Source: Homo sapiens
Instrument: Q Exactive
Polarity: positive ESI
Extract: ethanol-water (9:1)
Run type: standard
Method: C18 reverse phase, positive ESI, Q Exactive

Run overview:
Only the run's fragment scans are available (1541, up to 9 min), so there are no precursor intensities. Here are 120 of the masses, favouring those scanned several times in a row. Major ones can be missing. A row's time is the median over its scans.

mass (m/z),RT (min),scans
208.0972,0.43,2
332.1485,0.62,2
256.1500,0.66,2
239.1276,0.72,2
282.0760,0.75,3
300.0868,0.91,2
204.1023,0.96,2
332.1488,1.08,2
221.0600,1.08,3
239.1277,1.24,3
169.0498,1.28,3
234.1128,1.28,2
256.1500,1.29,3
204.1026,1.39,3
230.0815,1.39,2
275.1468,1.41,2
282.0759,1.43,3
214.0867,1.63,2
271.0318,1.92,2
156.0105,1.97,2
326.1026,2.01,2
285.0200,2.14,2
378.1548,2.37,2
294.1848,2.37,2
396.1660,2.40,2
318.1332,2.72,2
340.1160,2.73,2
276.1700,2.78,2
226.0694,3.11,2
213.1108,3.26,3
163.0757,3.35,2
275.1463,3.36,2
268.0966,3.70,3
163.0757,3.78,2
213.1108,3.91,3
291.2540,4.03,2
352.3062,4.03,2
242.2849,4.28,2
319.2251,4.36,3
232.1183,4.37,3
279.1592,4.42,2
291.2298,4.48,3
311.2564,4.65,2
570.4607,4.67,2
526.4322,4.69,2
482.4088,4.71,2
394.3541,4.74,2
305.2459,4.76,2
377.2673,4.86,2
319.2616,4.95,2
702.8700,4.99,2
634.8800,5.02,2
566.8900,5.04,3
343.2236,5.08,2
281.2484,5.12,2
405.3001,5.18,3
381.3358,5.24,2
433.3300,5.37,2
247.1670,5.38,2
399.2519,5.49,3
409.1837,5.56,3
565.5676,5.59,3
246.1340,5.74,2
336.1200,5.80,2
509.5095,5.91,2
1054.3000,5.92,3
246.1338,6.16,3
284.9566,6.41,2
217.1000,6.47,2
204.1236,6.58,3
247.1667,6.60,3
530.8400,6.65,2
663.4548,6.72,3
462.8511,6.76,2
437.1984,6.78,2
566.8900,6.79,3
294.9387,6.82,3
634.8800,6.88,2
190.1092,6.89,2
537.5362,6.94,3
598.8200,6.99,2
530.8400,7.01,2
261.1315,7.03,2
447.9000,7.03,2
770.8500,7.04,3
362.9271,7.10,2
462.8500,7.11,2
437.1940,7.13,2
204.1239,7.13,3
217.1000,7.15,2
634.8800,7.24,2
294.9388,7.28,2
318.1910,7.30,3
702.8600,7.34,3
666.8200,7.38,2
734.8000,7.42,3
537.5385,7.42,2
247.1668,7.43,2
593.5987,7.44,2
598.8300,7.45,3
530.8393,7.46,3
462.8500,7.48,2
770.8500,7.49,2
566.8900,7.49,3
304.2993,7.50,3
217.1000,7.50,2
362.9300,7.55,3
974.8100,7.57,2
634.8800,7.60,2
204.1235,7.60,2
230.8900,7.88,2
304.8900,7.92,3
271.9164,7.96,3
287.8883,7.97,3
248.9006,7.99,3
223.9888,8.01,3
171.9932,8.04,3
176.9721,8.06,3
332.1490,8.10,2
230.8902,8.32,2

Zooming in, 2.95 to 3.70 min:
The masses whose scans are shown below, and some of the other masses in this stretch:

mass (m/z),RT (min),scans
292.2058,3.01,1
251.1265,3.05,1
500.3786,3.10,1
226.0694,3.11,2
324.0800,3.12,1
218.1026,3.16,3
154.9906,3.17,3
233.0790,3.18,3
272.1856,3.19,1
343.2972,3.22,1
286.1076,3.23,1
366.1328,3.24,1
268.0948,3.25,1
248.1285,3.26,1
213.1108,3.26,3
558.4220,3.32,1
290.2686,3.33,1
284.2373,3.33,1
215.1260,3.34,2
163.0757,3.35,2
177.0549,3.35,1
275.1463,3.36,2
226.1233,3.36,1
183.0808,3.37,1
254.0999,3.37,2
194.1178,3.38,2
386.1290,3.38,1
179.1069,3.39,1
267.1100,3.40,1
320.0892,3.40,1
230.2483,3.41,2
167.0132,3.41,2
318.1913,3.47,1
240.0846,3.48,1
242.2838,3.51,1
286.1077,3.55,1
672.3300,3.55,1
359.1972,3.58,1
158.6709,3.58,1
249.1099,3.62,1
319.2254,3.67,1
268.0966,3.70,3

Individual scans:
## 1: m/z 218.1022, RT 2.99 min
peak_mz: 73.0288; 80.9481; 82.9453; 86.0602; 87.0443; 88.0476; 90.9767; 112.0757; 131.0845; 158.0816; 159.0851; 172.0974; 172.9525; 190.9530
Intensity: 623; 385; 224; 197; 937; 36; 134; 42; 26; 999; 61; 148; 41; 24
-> Likely formula C9H15NO5 ([M+H]+, ion C9H16NO5+). This scan alone may not settle the call. Estimated probability 0.77.
Candidates for C9H15NO5 [M+H]+, with the chance of each: 2-[2-acetyloxyethyl(formyl)amino]ethyl acetate, CC(=O)OCCN(C=O)CCOC(C)=O (0.12); none of these (0.88)
Annotated peaks: 172.0974 C8H14NO3+ (CH2O2 lost); 158.0816 C7H12NO3+ (C2H4O2 lost); 112.0757 C6H10NO+ (C3H6O4 lost); 87.0443 C4H7O2+ (C5H9NO3 lost); 86.0602 C4H8NO+ (C5H8O4 lost); 73.0288 C3H5O2+ (C6H11NO3 lost)

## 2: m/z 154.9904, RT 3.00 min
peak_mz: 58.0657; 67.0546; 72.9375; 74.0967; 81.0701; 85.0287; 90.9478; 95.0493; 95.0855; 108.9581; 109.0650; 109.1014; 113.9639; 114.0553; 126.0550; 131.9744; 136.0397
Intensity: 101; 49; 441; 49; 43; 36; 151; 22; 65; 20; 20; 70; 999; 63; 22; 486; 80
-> Likely inorganic or metal-containing ion. Estimated probability 0.80.

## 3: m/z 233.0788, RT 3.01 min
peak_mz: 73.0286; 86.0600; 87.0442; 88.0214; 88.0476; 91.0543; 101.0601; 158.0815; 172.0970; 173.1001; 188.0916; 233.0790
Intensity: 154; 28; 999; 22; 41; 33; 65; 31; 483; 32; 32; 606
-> Likely formula C11H14O4 ([M+Na]+, ion C11H14NaO4+). This scan alone may not settle the call. Estimated probability 0.89.
Annotated peaks: 233.0790 precursor; 101.0601 C5H9O2+ (C6H5NaO2 lost); 87.0442 C4H7O2+ (C7H7NaO2 lost); 73.0286 C3H5O2+ (C8H9NaO2 lost)

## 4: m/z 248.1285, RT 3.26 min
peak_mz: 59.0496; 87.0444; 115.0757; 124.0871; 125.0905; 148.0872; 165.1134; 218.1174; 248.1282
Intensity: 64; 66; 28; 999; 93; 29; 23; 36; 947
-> Tentative formulas, best first: C14H18NO3+, score 0.89. If right, neutral C14H17NO3, [M+H]+. Assuming C14H18NO3+: peaks explained: 87.0444 C4H7O2+, 59.0496 C3H7O+. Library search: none.

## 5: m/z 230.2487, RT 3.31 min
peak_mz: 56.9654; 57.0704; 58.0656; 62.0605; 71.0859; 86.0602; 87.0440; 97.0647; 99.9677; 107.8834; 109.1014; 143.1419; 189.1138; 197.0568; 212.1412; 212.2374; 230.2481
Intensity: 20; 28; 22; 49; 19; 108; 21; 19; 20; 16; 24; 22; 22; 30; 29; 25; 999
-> Best ion formula, uncertain: C14H32NO+.

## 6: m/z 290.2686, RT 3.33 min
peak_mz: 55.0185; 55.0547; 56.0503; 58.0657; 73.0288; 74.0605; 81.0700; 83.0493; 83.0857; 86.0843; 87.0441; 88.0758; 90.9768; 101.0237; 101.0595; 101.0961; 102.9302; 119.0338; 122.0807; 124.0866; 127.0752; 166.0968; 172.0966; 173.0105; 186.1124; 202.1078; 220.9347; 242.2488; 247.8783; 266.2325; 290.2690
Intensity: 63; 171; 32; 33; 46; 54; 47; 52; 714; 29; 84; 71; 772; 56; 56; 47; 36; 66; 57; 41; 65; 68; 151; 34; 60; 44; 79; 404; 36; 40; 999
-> Low-mass fragments fit 122.0807 C4H12NO3+, 88.0758 C4H10NO+, 87.0441 C4H7O2+, 83.0857 C6H11+, 74.0605 C3H8NO+, 73.0288 C3H5O2+, 55.0547 C4H7+, 55.0185 C3H3O+. No confident formula. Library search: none.

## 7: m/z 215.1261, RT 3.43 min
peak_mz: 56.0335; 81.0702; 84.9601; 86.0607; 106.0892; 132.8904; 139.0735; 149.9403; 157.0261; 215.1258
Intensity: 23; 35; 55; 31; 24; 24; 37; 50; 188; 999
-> Best ion formula, uncertain: C11H19O4+. Possibly formed in the source.

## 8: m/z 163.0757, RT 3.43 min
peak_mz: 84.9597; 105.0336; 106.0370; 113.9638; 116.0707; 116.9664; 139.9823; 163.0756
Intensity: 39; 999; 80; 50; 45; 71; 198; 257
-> Ion formula C10H11O2+; adduct and structure open. This scan alone may not settle the call. Estimated probability 0.92.
Candidates, with the chance of each: 3-hydroxypropyl benzoate, O=C(OCCCO)c1ccccc1 as [M+H-H2O]+ (0.04); Benzoylacetone, CC(=O)CC(=O)c1ccccc1 as [M+H]+ (0.04); Allyl benzoate, C=CCOC(=O)c1ccccc1 as [M+H]+ (0.03); none of these (0.89)
Annotated peaks: 163.0756 precursor; 105.0336 C7H5O+ (C3H6O lost)

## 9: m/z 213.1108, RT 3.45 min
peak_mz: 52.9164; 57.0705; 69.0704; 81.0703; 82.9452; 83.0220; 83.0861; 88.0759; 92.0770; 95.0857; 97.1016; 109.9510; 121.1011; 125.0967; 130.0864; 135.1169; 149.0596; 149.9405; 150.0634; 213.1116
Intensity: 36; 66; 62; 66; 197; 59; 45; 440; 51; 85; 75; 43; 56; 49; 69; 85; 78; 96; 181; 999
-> Low-mass fragments fit 97.1016 C7H13+, 88.0759 C4H10NO+, 83.0861 C6H11+, 69.0704 C5H9+, 57.0705 C4H9+. No confident formula. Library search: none.

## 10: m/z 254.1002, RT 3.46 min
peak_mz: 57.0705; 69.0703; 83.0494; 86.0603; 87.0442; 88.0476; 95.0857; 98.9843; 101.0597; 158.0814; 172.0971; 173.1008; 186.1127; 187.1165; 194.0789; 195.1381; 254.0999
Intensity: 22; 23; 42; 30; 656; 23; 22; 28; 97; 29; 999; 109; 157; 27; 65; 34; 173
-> Tentatively 2-[acetyl(2-acetyloxyethyl)amino]ethyl acetate, CC(=O)OCCN(CCOC(C)=O)C(C)=O (C10H17NO5, [M+Na]+). Estimated probability 0.64. Class: Carboxylic acids and derivatives.
Candidates for C10H17NO5 [M+Na]+, with the chance of each: 2-[acetyl(2-acetyloxyethyl)amino]ethyl acetate, CC(=O)OCCN(CCOC(C)=O)C(C)=O (0.64); none of these (0.36)
Annotated peaks: 254.0999 precursor; 194.0789 C8H13NNaO3+ (C2H4O2 lost); 186.1127 C9H16NO3+ (CHNaO2 lost); 172.0971 C8H14NO3+ (C2H3NaO2 lost); 101.0597 C5H9O2+ (C5H8NNaO3 lost); 87.0442 C4H7O2+ (C6H10NNaO3 lost); 83.0494 C5H7O+ (C5H10NNaO4 lost)

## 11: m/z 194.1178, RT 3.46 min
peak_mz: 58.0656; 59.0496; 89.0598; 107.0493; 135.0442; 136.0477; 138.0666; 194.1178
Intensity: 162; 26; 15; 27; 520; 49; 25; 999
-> [M]+ of C11H16NO2; a weak lead is (4-carboxyphenyl)methyl-trimethylazanium, C[N+](C)(C)Cc1ccc(C(=O)O)cc1 or something close to it. Estimated probability 0.52.
Candidates for C11H16NO2 [M]+, with the chance of each: (4-carboxyphenyl)methyl-trimethylazanium, C[N+](C)(C)Cc1ccc(C(=O)O)cc1 (0.39); (3-carboxyphenyl)methyl-trimethylazanium, C[N+](C)(C)Cc1cccc(C(=O)O)c1 (0.06); none of these (0.55)
Annotated peaks: 194.1178 precursor; 135.0442 C8H7O2+ (C3H9N lost); 107.0493 C7H7O+ (C4H9NO lost); 59.0496 C3H7O+ (C8H9NO lost); 58.0656 C3H8N+ (C8H8O2 lost)

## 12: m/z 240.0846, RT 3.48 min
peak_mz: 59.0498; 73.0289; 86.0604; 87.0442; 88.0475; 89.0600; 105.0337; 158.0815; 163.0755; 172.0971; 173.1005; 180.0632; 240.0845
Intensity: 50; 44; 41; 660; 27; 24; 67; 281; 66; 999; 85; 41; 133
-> Likely formula C9H15NO5 ([M+Na]+, ion C9H15NNaO5+). Another ion of the same compound would help confirm this. Estimated probability 0.74.
Annotated peaks: 240.0845 precursor; 180.0632 C7H11NNaO3+ (C2H4O2 lost); 172.0971 C8H14NO3+ (CHNaO2 lost); 158.0815 C7H12NO3+ (C2H3NaO2 lost); 105.0337 C7H5O+; 87.0442 C4H7O2+ (C5H8NNaO3 lost); 86.0604 C4H8NO+ (C5H7NaO4 lost); 73.0289 C3H5O2+ (C6H10NNaO3 lost); 59.0498 C3H7O+ (C6H8NNaO4 lost)

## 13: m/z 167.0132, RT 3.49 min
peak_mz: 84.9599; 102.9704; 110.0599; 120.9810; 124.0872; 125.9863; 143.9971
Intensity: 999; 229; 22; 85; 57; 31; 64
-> Likely inorganic or metal-containing ion. Estimated probability 0.80.

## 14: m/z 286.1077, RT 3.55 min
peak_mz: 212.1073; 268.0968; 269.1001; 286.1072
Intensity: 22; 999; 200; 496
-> Likely Coumarin 343, O=C(O)c1cc2cc3c4c(c2oc1=O)CCCN4CCC3 (C16H15NO4, [M+H]+). Estimated probability 0.82. Class: Coumarins and derivatives.
Candidates for C16H15NO4 [M+H]+, with the chance of each: Coumarin 343, O=C(O)c1cc2cc3c4c(c2oc1=O)CCCN4CCC3 (0.82); none of these (0.18)
Annotated peaks: 286.1072 precursor; 268.0968 C16H14NO3+ (H2O lost)

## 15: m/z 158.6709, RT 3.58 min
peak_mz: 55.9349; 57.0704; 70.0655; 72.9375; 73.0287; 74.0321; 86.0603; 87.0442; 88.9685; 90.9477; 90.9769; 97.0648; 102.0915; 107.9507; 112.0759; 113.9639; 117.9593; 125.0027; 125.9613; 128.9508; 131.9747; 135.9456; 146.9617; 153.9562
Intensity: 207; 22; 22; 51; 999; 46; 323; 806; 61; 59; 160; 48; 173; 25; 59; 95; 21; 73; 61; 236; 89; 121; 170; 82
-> No confident formula. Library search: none.

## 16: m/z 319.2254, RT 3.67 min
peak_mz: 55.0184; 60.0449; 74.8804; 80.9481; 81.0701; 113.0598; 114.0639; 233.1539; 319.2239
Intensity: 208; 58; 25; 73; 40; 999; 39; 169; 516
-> Best ion formula, uncertain: C20H31O3+. This scan alone may not settle the call. Estimated probability 0.78.
Candidates, with the chance of each: alprostadil, CCCCCC(O)C=CC1C(O)CC(=O)C1CCCCCCC(=O)O as [M+H-2H2O]+ (0.14); Prostaglandin A1, CCCCCC(O)C=CC1C=CC(=O)C1CCCCCCC(=O)O as [M+H-H2O]+ (0.03); none of these (0.83)
Annotated peaks: 319.2239 precursor; 233.1539 C15H21O2+ (C5H10O lost); 113.0598 C6H9O2+; 55.0184 C3H3O+

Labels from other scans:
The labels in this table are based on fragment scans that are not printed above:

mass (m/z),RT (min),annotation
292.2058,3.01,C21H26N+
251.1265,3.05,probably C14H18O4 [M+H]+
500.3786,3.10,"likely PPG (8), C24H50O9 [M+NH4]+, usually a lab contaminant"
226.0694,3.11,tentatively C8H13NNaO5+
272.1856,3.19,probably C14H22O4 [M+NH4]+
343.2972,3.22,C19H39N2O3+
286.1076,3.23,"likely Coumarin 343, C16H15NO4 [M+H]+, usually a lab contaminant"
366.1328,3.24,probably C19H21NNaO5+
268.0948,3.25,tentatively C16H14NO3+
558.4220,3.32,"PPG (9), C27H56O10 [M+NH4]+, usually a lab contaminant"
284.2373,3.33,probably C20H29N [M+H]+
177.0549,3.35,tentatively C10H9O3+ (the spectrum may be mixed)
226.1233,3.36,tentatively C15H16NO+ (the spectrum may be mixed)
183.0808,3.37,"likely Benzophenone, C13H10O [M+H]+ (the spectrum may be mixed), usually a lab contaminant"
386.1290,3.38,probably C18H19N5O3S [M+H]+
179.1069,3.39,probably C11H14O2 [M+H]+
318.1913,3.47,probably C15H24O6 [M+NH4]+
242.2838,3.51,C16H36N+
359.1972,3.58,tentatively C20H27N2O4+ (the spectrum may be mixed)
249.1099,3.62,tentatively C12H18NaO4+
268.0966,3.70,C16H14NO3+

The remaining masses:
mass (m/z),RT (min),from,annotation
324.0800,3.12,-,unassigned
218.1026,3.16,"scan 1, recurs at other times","probably C9H15NO5 [M+H]+ (perhaps background, or a peak's tail)"
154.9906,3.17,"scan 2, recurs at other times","probably an inorganic or metal-containing ion (perhaps background, or a peak's tail)"
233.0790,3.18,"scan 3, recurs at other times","probably C11H14O4 [M+Na]+ (perhaps background, or a peak's tail)"
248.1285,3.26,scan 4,unassigned
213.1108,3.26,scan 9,unassigned
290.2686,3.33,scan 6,unassigned
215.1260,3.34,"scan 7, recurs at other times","tentatively C11H19O4+ (perhaps background, or a peak's tail)"
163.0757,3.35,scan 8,probably C10H11O2+
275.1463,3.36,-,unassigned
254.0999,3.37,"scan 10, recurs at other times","tentatively 2-[acetyl(2-acetyloxyethyl)amino]ethyl acetate, C10H17NO5 [M+Na]+, usually a lab contaminant (perhaps background, or a peak's tail)"
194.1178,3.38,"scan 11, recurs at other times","tentatively (4-carboxyphenyl)methyl-trimethylazanium or an isomer, C11H16NO2 [M]+, usually a lab contaminant (perhaps background, or a peak's tail)"
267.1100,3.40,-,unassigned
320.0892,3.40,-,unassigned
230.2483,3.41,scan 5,tentatively C14H32NO+
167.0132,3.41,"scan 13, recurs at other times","probably an inorganic or metal-containing ion (perhaps background, or a peak's tail)"
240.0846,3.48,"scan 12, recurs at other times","probably C9H15NO5 [M+Na]+ (perhaps background, or a peak's tail)"
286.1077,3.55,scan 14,"likely Coumarin 343, C16H15NO4 [M+H]+, usually a lab contaminant"
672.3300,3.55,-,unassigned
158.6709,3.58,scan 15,unassigned
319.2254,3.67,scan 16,tentatively C20H31O3+